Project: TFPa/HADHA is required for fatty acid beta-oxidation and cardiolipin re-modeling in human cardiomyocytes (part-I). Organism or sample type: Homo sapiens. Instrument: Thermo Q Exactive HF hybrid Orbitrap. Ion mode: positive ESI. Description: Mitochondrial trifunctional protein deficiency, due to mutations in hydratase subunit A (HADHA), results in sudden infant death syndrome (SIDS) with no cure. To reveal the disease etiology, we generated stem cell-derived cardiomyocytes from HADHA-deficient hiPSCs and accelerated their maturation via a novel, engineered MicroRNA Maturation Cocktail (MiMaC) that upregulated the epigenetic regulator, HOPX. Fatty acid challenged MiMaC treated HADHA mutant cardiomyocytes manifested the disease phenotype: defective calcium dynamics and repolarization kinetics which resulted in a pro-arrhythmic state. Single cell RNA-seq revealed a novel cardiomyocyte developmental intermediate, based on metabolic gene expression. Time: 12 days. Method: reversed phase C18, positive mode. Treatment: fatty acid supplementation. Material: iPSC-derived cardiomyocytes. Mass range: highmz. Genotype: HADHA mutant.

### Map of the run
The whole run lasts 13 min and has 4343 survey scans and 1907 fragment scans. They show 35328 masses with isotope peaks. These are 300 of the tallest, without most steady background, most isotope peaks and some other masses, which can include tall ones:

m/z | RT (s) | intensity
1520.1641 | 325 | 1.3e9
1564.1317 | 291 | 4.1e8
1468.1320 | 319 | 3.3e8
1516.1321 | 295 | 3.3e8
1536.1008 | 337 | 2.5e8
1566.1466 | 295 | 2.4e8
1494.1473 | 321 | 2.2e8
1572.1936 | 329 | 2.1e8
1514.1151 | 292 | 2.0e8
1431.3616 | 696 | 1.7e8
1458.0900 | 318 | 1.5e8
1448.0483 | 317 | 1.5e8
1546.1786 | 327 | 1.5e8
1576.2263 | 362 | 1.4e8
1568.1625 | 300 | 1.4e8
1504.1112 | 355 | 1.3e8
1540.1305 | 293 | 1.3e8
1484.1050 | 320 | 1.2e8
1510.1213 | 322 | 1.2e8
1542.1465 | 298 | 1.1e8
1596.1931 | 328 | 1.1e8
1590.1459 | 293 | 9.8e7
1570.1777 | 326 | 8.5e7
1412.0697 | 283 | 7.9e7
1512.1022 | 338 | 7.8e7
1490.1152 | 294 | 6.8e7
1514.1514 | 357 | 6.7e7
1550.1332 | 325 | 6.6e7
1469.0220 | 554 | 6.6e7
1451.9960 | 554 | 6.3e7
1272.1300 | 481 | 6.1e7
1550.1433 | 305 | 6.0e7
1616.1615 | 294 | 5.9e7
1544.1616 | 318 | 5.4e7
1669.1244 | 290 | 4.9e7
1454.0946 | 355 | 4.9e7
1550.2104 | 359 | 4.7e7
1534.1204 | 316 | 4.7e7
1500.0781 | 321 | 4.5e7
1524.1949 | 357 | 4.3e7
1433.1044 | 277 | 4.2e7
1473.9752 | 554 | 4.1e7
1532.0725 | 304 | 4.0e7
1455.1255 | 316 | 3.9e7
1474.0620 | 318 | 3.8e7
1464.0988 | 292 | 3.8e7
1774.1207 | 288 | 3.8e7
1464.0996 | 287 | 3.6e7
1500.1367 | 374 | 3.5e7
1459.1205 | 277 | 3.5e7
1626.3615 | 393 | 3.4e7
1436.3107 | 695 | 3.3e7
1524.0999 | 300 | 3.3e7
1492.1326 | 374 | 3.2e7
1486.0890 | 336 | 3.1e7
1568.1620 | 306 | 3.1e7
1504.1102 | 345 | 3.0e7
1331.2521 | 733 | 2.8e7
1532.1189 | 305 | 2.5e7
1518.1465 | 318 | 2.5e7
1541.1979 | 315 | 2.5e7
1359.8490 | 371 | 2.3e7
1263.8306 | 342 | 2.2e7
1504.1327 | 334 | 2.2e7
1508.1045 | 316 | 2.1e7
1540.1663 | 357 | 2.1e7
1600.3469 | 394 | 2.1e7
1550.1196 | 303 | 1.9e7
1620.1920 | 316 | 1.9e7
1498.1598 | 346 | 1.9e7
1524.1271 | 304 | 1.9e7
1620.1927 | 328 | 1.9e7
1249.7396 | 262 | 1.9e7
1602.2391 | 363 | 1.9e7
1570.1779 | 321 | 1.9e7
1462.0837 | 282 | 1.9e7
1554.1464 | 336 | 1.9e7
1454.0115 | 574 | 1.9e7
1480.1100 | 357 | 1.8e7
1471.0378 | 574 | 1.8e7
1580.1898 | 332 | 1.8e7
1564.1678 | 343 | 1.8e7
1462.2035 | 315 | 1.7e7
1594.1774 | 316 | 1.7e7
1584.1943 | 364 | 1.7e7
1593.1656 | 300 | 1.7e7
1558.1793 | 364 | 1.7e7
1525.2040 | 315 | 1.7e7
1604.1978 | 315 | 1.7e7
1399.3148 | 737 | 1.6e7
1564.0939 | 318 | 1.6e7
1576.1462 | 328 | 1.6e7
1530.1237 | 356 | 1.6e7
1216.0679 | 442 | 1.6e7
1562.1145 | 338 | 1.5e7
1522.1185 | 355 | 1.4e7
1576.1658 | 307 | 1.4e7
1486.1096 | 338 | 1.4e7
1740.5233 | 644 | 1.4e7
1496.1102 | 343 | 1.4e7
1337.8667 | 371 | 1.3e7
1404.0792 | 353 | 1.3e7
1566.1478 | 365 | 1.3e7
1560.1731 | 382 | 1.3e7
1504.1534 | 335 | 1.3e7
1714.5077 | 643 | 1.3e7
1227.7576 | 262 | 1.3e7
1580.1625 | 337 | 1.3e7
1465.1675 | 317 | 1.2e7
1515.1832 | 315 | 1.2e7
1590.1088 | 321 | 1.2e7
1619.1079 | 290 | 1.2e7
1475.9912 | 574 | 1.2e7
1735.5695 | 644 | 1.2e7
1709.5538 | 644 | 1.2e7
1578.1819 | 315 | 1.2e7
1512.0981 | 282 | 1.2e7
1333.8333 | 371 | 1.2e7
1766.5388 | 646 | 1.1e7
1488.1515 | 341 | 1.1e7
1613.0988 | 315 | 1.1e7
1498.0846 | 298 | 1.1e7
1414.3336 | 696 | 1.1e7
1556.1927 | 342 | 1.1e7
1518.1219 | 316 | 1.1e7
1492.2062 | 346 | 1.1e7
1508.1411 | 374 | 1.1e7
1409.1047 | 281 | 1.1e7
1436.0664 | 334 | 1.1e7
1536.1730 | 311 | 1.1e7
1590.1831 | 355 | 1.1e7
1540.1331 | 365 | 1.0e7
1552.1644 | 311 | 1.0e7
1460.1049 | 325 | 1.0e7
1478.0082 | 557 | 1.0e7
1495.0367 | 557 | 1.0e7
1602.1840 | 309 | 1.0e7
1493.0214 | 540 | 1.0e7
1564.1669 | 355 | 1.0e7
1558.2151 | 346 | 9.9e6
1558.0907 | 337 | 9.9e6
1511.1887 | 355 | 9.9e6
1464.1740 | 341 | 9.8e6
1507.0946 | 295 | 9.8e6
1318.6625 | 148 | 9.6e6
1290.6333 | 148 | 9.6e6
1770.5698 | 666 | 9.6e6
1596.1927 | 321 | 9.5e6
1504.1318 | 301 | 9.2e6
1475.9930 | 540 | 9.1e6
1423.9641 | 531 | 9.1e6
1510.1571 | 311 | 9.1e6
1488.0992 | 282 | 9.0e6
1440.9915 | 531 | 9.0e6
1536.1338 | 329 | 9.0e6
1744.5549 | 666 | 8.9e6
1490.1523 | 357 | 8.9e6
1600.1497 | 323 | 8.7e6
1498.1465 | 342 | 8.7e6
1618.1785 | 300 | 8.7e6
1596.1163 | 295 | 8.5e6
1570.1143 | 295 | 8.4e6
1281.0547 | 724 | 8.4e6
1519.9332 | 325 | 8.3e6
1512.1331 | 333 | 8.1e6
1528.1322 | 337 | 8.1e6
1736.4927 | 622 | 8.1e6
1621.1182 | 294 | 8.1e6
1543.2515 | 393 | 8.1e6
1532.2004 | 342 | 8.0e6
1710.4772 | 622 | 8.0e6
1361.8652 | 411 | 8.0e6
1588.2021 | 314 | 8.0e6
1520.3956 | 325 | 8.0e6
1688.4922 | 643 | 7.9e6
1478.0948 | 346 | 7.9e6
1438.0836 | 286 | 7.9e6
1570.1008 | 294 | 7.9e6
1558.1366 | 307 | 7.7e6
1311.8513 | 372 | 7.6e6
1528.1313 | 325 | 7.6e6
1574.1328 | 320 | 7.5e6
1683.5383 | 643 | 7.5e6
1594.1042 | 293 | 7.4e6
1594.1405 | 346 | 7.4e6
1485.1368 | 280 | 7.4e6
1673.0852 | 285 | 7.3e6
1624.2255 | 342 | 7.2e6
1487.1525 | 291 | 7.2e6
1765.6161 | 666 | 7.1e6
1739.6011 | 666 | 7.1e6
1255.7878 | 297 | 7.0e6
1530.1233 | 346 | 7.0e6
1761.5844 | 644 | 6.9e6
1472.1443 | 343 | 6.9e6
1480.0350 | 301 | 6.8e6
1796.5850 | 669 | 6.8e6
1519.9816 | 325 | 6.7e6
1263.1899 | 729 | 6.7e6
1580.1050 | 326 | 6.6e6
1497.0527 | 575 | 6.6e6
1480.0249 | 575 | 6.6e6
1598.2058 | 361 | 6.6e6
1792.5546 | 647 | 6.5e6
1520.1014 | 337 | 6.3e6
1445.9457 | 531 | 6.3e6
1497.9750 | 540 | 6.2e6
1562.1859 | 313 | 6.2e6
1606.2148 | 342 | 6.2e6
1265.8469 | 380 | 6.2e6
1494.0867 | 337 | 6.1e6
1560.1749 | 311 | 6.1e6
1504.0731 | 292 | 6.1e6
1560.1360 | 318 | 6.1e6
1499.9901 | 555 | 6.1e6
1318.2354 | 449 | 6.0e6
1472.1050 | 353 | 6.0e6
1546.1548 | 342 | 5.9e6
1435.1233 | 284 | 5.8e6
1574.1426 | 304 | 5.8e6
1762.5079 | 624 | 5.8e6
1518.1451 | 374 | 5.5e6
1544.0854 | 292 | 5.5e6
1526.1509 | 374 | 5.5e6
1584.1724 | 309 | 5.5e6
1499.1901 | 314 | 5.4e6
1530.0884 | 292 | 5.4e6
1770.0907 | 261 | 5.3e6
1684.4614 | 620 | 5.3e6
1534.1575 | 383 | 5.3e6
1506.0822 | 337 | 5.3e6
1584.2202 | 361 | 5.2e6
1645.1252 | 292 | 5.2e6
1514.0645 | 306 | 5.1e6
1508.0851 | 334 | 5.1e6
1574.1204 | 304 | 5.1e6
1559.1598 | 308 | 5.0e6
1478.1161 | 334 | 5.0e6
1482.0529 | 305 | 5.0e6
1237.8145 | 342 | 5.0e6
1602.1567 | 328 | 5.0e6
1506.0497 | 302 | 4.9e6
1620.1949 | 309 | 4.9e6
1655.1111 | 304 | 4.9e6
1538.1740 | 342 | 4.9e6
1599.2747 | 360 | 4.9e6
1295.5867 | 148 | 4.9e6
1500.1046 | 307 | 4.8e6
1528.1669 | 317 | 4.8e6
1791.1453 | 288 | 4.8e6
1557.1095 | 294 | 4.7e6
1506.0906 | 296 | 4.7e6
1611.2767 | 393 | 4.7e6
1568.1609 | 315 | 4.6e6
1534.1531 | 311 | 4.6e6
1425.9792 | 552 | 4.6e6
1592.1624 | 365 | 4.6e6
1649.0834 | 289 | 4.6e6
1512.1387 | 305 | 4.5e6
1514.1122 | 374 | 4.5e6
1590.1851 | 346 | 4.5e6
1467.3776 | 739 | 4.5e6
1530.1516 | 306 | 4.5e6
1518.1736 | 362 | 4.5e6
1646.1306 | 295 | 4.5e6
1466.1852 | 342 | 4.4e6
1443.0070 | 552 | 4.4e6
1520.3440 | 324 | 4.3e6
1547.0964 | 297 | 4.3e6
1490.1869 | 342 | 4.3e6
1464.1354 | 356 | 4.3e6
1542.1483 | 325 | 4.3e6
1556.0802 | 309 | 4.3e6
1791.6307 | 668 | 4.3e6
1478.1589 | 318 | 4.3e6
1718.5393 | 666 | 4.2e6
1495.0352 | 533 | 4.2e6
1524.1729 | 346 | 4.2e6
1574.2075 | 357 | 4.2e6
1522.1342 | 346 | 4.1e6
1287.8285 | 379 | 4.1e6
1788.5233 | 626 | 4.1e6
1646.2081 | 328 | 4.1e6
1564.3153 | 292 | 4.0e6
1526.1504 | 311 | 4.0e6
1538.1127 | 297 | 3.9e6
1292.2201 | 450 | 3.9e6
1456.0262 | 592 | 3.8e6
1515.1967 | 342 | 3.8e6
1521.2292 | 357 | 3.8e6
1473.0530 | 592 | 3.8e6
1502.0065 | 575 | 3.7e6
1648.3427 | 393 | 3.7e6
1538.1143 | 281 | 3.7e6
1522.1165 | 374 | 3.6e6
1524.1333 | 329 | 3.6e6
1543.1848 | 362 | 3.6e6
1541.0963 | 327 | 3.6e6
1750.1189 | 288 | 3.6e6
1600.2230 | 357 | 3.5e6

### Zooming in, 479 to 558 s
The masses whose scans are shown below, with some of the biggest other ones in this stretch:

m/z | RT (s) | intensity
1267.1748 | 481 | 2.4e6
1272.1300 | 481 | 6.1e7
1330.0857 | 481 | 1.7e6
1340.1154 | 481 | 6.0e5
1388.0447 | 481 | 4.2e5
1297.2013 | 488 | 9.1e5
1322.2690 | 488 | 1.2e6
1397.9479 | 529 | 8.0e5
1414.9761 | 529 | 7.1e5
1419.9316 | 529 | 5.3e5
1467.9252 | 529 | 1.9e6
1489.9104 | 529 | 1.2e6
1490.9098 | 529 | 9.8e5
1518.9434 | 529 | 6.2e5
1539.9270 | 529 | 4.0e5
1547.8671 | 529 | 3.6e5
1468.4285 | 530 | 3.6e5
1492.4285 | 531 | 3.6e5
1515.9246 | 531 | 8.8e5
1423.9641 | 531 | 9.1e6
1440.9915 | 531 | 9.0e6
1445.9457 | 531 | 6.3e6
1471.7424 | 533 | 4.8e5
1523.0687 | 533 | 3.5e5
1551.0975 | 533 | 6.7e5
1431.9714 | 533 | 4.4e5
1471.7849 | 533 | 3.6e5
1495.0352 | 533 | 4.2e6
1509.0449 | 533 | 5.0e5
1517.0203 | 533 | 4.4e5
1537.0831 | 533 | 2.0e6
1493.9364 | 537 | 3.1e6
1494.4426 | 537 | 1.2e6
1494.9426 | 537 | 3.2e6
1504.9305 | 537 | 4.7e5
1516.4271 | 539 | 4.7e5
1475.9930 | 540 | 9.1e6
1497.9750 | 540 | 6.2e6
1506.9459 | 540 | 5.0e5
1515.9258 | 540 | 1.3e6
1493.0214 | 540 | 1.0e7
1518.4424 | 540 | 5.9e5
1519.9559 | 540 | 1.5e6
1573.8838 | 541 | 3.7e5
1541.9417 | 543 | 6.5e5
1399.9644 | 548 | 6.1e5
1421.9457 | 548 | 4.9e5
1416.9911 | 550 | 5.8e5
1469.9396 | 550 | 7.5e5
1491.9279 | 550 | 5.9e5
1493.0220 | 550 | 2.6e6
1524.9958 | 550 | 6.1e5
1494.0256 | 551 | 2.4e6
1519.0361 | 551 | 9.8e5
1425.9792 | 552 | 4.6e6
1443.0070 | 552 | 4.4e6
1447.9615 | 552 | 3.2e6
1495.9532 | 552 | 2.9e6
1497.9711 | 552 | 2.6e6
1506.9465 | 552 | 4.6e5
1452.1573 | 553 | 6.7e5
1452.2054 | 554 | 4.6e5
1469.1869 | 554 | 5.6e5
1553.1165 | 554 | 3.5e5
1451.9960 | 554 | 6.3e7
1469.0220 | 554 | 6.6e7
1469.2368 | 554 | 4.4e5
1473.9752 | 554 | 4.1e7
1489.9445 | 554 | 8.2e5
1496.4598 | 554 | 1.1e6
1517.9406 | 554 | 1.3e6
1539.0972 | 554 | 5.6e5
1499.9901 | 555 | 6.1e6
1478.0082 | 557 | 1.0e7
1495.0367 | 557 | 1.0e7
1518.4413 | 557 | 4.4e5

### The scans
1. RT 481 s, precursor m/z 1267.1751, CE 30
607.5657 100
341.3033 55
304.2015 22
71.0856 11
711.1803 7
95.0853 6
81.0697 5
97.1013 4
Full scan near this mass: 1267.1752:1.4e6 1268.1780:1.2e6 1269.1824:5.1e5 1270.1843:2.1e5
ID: Best ion formula, uncertain: C78H156NO10+. Another ion of the same compound would help confirm this. Much of the strong signal is not assigned to this ion.

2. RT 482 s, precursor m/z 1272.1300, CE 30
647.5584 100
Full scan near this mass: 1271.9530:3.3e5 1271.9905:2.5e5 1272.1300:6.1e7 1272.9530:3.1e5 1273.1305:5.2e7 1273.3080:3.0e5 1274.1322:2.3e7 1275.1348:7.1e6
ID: Best ion formula, uncertain: C78H152NaO10+. This scan alone may not settle the call. Much of the strong signal is not assigned to this ion.

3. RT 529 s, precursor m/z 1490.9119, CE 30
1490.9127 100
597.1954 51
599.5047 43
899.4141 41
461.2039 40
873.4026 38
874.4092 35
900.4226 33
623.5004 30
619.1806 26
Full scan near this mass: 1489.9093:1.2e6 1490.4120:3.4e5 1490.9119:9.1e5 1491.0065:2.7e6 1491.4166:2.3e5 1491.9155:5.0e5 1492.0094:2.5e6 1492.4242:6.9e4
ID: No formula scored well. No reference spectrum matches. The spectrum may be mixed.

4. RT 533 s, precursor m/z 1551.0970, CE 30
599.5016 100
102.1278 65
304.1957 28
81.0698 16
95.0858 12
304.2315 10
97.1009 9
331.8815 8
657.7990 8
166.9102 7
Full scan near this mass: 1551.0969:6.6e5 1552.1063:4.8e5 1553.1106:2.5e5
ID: Best ion formula, uncertain: C87H158NO17P2+. This scan alone may not settle the call.
Annotated peaks:
- m/z 81.0698 C6H9+
- m/z 95.0858 C7H11+
- m/z 97.1009 C7H13+

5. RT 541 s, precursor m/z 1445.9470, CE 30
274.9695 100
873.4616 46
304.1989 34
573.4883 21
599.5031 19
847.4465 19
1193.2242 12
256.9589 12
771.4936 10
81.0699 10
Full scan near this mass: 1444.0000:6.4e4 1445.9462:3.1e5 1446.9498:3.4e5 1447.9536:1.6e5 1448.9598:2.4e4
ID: Best ion formula, uncertain: C79H140NaO17P2+. Another ion of the same compound would help confirm this.

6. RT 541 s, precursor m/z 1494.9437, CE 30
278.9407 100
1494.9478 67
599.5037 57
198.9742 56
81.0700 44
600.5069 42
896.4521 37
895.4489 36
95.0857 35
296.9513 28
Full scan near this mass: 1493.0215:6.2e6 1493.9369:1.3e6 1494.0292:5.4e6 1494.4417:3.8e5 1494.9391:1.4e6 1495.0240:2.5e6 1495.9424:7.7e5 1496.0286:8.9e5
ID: By mass alone: 95.0857 C7H11+, 81.0700 C6H9+. No formula scored well. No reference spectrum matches. The spectrum may be mixed.

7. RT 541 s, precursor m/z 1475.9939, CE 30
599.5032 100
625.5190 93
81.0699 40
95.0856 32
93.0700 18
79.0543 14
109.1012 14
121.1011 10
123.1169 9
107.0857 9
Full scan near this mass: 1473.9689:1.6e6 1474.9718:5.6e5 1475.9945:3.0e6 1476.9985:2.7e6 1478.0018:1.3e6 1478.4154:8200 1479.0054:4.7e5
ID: Best ion formula, uncertain: C83H145O17P2+. Much of the strong signal is not assigned to this ion.

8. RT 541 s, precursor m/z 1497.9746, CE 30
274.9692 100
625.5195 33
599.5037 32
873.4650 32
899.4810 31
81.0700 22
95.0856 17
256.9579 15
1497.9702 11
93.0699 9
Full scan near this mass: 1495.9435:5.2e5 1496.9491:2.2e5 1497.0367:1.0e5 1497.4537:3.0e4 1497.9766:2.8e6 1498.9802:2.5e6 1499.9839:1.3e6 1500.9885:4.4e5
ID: Comes out with scan 7, and the two masses fit one molecule, C83H144O17P2, as [M+H]+ there and [M+Na]+ here. The ion is then C83H144NaO17P2+.
Annotated peaks:
- m/z 81.0700 C6H9+
- m/z 93.0699 C7H9+
- m/z 95.0856 C7H11+
- m/z 256.9579 C3H8NaO8P2+
- m/z 274.9692 C3H10NaO9P2+
- m/z 1497.9702 C83H144NaO17P2+ precursor

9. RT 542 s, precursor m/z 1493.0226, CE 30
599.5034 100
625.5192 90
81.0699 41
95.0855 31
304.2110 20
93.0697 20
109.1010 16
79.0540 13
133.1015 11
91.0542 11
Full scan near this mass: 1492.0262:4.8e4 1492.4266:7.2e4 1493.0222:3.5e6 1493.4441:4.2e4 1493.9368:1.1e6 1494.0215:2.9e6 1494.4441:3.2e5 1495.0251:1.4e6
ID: Comes out with scan 8, and together they fit one molecule, C83H144O17P2, as [M+Na]+ there and [M+NH4]+ here. That would make the ion C83H148NO17P2+.

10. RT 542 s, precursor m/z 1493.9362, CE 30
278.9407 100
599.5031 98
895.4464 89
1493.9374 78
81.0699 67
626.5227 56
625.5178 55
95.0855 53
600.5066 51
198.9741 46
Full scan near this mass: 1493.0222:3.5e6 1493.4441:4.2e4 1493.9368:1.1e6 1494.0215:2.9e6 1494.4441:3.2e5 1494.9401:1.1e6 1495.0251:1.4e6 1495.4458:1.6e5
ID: By mass alone: 95.0855 C7H11+, 81.0699 C6H9+. No formula scored well. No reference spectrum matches. The spectrum may be mixed.

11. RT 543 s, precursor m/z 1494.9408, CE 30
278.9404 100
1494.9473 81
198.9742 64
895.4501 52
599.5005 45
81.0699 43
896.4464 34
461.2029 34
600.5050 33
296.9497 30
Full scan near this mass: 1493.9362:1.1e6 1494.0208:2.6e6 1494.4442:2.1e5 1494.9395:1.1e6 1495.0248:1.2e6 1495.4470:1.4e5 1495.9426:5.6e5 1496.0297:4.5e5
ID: By mass alone: 81.0699 C6H9+. No formula scored well. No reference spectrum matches. The spectrum may be mixed.

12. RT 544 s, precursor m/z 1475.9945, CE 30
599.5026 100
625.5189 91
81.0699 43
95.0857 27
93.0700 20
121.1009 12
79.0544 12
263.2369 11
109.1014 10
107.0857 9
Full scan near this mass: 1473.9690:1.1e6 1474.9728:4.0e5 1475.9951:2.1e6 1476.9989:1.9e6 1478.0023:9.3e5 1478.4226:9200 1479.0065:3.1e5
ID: Comes out with scan 8, and the two masses fit one molecule, C83H144O17P2, as [M+Na]+ there and [M+H]+ here. So this ion is probably C83H145O17P2+.

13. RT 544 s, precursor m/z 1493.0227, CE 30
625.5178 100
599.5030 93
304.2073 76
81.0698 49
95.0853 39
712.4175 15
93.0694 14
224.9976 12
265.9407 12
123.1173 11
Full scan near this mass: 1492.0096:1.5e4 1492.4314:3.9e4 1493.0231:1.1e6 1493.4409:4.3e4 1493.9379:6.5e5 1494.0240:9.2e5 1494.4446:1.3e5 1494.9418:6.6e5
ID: Comes out with scan 8, and the two masses fit one molecule, C83H144O17P2, as [M+Na]+ there and [M+NH4]+ here. So this ion is probably C83H148NO17P2+.
Annotated peaks:
- m/z 81.0698 C6H9+
- m/z 93.0694 C7H9+
- m/z 95.0853 C7H11+
- m/z 123.1173 C9H15+

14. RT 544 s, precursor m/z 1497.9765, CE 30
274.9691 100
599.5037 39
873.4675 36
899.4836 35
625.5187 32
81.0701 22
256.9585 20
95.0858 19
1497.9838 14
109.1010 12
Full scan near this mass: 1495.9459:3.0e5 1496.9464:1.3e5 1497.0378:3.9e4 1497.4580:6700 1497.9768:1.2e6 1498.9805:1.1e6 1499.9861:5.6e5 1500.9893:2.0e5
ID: Elutes with scan 7, and the two masses fit one molecule, C83H144O17P2, as [M+H]+ there and [M+Na]+ here. So this ion is probably C83H144NaO17P2+.
Annotated peaks:
- m/z 81.0701 C6H9+
- m/z 95.0858 C7H11+
- m/z 109.1010 C8H13+
- m/z 256.9585 C3H8NaO8P2+
- m/z 274.9691 C3H10NaO9P2+
- m/z 1497.9838 C83H144NaO17P2+ precursor

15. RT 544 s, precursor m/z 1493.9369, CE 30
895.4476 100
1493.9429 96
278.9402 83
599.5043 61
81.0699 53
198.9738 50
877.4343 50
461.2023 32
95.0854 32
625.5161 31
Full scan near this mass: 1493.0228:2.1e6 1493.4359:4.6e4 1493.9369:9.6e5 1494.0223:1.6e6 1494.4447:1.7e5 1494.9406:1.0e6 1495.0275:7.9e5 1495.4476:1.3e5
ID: By mass alone: 95.0854 C7H11+, 81.0699 C6H9+. No formula scored well. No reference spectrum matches. The spectrum may be mixed.

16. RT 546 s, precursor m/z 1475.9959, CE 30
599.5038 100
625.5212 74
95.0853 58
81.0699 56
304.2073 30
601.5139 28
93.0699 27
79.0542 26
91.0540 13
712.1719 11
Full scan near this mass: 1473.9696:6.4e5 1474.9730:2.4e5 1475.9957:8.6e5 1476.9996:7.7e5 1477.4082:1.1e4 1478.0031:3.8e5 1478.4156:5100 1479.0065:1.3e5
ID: Elutes with scan 8, and together they fit one molecule, C83H144O17P2, as [M+Na]+ there and [M+H]+ here. The ion is then C83H145O17P2+.
Annotated peaks:
- m/z 79.0542 C6H7+
- m/z 81.0699 C6H9+
- m/z 91.0540 C7H7+
- m/z 93.0699 C7H9+
- m/z 95.0853 C7H11+

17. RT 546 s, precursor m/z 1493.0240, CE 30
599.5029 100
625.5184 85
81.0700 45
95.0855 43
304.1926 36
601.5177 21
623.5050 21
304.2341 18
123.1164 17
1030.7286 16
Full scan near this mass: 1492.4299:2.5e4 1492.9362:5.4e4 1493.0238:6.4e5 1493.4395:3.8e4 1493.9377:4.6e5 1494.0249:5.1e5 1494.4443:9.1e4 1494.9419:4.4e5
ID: Best ion formula, uncertain: C83H148NO17P2+. Much of the strong signal is not assigned to this ion.

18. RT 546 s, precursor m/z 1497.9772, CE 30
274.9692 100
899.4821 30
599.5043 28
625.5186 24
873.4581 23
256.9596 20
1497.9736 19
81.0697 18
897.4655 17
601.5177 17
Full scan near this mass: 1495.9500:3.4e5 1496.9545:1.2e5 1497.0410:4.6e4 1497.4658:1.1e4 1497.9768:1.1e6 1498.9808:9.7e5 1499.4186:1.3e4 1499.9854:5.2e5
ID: Likely formula C83H144O17P2 ([M+Na]+, ion C83H144NaO17P2+). Likely class: Glycerophospholipids.
Annotated peaks:
- m/z 81.0697 C6H9+
- m/z 256.9596 C3H8NaO8P2+
- m/z 274.9692 C3H10NaO9P2+
- m/z 1497.9736 C83H144NaO17P2+ precursor

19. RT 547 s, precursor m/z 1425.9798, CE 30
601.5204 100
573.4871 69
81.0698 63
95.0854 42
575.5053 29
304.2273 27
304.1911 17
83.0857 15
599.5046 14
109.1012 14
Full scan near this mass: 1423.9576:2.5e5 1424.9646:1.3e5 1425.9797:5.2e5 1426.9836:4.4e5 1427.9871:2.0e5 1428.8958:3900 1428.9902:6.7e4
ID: The ion is C79H143O17P2+. Much of the strong signal is not assigned to this ion.

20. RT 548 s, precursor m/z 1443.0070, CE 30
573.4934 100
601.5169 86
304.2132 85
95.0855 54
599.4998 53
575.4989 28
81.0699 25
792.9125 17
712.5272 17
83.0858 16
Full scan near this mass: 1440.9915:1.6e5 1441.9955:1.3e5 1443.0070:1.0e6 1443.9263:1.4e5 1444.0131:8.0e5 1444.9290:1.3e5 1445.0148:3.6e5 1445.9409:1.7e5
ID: Comes out with scan 19, and the two masses fit one molecule, C79H142O17P2, as [M+H]+ there and [M+NH4]+ here. That would make the ion C79H146NO17P2+.

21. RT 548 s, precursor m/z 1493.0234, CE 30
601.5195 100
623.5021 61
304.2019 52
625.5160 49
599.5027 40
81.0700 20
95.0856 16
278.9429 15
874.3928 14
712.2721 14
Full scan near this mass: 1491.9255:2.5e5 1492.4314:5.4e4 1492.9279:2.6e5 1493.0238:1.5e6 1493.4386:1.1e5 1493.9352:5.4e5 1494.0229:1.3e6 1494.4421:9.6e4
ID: Best ion formula, uncertain: C83H148NO17P2+. This scan alone may not settle the call. Much of the strong signal is not assigned to this ion.

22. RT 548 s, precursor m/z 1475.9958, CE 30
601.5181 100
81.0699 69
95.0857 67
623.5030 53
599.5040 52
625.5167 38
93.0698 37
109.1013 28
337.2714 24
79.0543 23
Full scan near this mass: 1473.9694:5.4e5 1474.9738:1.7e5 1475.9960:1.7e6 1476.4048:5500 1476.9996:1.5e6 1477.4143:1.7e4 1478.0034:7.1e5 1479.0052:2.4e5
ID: Appears at about the same time as scan 8, and together they fit one molecule, C83H144O17P2, as [M+Na]+ there and [M+H]+ here. The ion is then C83H145O17P2+.
Annotated peaks:
- m/z 79.0543 C6H7+
- m/z 81.0699 C6H9+
- m/z 93.0698 C7H9+
- m/z 95.0857 C7H11+
- m/z 109.1013 C8H13+

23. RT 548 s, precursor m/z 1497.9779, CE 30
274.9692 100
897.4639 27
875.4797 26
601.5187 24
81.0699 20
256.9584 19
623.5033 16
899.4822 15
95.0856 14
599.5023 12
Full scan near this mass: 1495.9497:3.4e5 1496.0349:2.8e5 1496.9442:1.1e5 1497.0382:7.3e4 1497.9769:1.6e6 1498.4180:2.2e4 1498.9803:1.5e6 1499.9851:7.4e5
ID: Best ion formula, uncertain: C83H144NaO17P2+.
Annotated peaks:
- m/z 81.0699 C6H9+
- m/z 95.0856 C7H11+
- m/z 256.9584 C3H8NaO8P2+
- m/z 274.9692 C3H10NaO9P2+

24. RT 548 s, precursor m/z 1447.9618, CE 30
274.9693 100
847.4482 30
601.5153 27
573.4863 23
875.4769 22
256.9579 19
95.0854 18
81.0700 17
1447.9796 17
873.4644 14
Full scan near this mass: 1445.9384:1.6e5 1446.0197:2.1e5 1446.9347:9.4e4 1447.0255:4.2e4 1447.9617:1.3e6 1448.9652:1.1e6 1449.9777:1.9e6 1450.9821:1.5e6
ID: Appears at about the same time as scan 19, and the two masses fit one molecule, C79H142O17P2, as [M+H]+ there and [M+Na]+ here. That would make the ion C79H142NaO17P2+.
Annotated peaks:
- m/z 81.0700 C6H9+
- m/z 95.0854 C7H11+
- m/z 256.9579 C3H8NaO8P2+
- m/z 274.9693 C3H10NaO9P2+

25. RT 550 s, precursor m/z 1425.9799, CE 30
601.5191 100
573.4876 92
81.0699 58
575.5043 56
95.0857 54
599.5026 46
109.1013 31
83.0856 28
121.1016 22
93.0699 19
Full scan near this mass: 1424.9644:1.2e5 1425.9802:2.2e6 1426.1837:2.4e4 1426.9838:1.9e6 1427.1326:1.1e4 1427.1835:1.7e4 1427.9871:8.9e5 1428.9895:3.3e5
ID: The ion is C79H143O17P2+. Much of the strong signal is not assigned to this ion.

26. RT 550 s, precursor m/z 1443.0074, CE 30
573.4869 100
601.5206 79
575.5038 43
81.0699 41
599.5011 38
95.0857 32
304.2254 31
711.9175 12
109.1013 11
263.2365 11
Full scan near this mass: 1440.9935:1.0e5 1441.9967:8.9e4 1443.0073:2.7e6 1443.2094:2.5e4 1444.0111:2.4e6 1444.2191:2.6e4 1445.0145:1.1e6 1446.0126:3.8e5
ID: Elutes with scan 19, and the two masses fit one molecule, C79H142O17P2, as [M+H]+ there and [M+NH4]+ here. The ion is then C79H146NO17P2+.

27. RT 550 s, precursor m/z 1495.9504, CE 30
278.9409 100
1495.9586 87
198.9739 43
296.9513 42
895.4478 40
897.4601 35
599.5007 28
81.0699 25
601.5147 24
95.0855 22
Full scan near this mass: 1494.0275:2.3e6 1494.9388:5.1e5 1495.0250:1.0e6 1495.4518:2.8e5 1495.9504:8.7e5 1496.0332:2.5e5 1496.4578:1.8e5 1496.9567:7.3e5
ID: By mass alone: 95.0855 C7H11+, 81.0699 C6H9+. No formula scored well. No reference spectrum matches.

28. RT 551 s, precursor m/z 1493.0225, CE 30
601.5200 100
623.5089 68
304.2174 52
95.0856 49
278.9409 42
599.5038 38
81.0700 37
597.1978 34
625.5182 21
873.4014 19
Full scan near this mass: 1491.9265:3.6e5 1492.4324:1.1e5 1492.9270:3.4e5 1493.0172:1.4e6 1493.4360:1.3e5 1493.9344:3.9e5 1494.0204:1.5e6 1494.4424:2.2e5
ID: Best ion formula, uncertain: C83H148NO17P2+. This scan alone may not settle the call.

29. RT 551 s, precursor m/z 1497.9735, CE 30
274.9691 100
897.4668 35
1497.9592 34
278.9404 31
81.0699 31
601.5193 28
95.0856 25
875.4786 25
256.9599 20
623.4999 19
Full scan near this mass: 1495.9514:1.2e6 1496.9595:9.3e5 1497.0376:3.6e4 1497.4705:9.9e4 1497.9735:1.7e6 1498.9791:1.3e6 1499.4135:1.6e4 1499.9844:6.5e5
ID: Best ion formula, uncertain: C83H144NaO17P2+.
Annotated peaks:
- m/z 81.0699 C6H9+
- m/z 95.0856 C7H11+
- m/z 274.9691 C3H10NaO9P2+
- m/z 1497.9592 C83H144NaO17P2+ precursor

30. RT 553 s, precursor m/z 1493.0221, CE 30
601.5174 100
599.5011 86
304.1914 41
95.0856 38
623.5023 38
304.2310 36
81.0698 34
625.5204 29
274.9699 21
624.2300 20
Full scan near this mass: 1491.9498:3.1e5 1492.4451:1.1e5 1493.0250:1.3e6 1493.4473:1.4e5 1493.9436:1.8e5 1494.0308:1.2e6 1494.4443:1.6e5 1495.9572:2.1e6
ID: Best ion formula, uncertain: C83H148NO17P2+. Much of the strong signal is not assigned to this ion.

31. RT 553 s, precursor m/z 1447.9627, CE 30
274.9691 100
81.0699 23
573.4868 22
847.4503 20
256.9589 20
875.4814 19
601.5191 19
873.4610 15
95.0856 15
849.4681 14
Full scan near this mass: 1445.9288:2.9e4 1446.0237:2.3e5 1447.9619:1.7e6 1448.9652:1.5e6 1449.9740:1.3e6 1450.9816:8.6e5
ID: Appears at about the same time as scan 19, and together they fit one molecule, C79H142O17P2, as [M+H]+ there and [M+Na]+ here. So this ion is probably C79H142NaO17P2+.
Annotated peaks:
- m/z 81.0699 C6H9+
- m/z 95.0856 C7H11+
- m/z 256.9589 C3H8NaO8P2+
- m/z 274.9691 C3H10NaO9P2+

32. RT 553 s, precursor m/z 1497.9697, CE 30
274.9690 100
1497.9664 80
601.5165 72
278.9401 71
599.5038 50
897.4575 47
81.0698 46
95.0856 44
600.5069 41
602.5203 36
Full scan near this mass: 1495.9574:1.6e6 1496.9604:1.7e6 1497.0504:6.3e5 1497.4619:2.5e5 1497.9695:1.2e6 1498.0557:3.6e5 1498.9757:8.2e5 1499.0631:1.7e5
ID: By mass alone: 95.0856 C7H11+, 81.0698 C6H9+. No formula scored well. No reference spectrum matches.

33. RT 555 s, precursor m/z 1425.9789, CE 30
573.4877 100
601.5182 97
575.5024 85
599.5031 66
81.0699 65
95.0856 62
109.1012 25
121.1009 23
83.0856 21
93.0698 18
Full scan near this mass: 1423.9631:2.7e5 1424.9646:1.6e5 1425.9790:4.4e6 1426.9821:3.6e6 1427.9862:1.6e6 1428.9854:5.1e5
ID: The ion is C79H143O17P2+. Much of the strong signal is not assigned to this ion.

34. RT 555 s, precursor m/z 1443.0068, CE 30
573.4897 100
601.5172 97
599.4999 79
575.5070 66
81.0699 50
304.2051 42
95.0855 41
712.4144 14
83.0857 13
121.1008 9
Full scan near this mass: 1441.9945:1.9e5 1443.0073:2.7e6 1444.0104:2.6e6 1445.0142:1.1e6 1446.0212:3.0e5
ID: Appears at about the same time as scan 19, and together they fit one molecule, C79H142O17P2, as [M+H]+ there and [M+NH4]+ here. That would make the ion C79H146NO17P2+.

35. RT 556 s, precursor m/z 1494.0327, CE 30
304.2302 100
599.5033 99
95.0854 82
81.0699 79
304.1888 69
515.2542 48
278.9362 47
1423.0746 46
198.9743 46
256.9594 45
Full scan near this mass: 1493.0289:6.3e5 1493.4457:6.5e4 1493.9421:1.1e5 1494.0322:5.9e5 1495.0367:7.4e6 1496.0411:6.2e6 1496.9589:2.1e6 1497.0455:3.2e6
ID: Best ion formula, uncertain: C83H148NO17P2+. The selected precursor is its M+1 isotope peak.

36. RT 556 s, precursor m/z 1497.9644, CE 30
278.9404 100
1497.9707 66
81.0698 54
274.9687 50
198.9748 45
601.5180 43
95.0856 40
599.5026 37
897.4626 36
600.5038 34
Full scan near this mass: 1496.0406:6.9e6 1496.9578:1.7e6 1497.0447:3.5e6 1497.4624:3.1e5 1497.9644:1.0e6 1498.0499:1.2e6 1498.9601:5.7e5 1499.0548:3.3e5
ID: By mass alone: 95.0856 C7H11+, 81.0698 C6H9+. No formula scored well. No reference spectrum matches. The spectrum may be mixed.

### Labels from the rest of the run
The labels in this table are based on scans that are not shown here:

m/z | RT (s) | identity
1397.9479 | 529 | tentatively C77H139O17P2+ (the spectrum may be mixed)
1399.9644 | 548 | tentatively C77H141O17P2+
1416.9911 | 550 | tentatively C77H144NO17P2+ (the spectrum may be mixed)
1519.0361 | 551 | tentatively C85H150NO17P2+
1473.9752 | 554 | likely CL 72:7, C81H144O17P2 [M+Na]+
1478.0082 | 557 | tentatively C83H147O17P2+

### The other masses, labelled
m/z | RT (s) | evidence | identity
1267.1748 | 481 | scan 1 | tentatively C78H156NO10+ (the spectrum may be mixed)
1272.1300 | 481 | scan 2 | tentatively C78H152NaO10+ (the spectrum may be mixed)
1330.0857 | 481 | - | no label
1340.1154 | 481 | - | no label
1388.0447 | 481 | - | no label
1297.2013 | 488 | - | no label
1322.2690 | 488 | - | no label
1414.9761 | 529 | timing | probably [M+NH4]+ of the molecule that gives 1397.9479 (tentatively C77H138O17P2)
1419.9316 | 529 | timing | probably [M+Na]+ of the molecule that gives 1397.9479 (tentatively C77H138O17P2)
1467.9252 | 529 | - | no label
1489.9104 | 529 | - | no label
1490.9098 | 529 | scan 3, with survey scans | probably an isotope peak of 1489.9104
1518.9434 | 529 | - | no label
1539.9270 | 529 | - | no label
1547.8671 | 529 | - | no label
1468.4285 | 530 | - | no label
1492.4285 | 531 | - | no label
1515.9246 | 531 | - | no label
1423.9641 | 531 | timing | probably [M+H]+ of the molecule that gives 1445.9457 (tentatively C79H140O17P2)
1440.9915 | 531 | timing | probably [M+NH4]+ of the molecule that gives 1445.9457 (tentatively C79H140O17P2)
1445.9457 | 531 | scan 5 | tentatively C79H140NaO17P2+, which with 1423.9641 and 1440.9915 fits [M+Na]+ of C79H140O17P2
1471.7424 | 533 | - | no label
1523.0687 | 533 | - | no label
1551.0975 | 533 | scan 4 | tentatively C87H158NO17P2+
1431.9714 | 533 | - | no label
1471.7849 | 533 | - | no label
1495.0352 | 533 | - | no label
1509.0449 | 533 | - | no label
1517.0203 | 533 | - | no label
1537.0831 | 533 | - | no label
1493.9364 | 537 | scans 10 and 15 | no label
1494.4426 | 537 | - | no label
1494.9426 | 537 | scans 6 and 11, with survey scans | probably an isotope peak of 1493.9364
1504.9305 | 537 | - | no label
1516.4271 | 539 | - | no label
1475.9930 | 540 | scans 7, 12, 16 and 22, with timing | probably [M+H]+ of the molecule that gives 1497.9750 (C83H144O17P2)
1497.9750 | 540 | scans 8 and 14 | probably C83H144O17P2 [M+Na]+
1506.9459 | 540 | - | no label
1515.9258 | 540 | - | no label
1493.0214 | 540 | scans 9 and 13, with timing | probably [M+NH4]+ of the molecule that gives 1497.9750 (C83H144O17P2)
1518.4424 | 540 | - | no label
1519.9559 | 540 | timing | probably [M+2Na-H]+ of the molecule that gives 1497.9750 (C83H144O17P2)
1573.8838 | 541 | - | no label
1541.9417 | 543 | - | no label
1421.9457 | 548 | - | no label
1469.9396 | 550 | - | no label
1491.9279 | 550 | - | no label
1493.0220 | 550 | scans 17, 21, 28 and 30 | tentatively C83H148NO17P2+ (the spectrum may be mixed)
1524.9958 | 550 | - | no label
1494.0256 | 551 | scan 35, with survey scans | probably an isotope peak of 1493.0220
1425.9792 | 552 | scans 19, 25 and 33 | probably C79H143O17P2+ (the spectrum may be mixed), which with 1447.9615 and 1443.0070 fits [M+H]+ of C79H142O17P2
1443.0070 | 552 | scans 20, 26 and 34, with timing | probably [M+NH4]+ of the molecule that gives 1425.9792 (C79H142O17P2)
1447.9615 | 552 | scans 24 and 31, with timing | probably [M+Na]+ of the molecule that gives 1425.9792 (C79H142O17P2)
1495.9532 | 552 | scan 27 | no label
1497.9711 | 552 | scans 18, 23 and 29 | probably C83H144O17P2 [M+Na]+
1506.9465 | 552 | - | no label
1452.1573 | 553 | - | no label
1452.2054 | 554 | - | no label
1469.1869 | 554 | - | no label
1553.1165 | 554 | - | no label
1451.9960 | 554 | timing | probably [M+H]+ of the molecule that gives 1473.9752 (likely CL 72:7)
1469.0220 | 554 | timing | probably [M+NH4]+ of the molecule that gives 1473.9752 (likely CL 72:7)
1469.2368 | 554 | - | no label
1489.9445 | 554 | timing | probably [M+K]+ of the molecule that gives 1473.9752 (likely CL 72:7)
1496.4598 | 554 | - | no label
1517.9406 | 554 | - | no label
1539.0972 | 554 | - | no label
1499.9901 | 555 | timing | probably [M+Na]+ of the molecule that gives 1478.0082 (tentatively C83H146O17P2)
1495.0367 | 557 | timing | probably [M+NH4]+ of the molecule that gives 1478.0082 (tentatively C83H146O17P2)
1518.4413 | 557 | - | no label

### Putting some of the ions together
- At 529 s, 3 masses probably come from one molecule, C77H138O17P2: 1397.9479 [M+H]+, 1419.9316 [M+Na]+ and 1414.9761 [M+NH4]+.
- At 531 s, 3 masses probably come from one molecule, C79H140O17P2: 1445.9457 [M+Na]+, 1423.9641 [M+H]+ and 1440.9915 [M+NH4]+.
- At 540 s, 4 masses probably come from one molecule, C83H144O17P2: 1497.9750 [M+Na]+, 1475.9930 [M+H]+, 1493.0214 [M+NH4]+ and 1519.9559 [M+2Na-H]+.
- At 552 s, 3 masses probably come from one molecule, C79H142O17P2: 1425.9792 [M+H]+, 1447.9615 [M+Na]+ and 1443.0070 [M+NH4]+.
- At 554 s, 4 masses probably come from one molecule, likely CL 72:7 (C81H144O17P2): 1473.9752 [M+Na]+, 1451.9960 [M+H]+, 1469.0220 [M+NH4]+ and 1489.9445 [M+K]+.
- At 557 s, 3 masses probably come from one molecule, C83H146O17P2: 1478.0082 [M+H]+, 1499.9901 [M+Na]+ and 1495.0367 [M+NH4]+.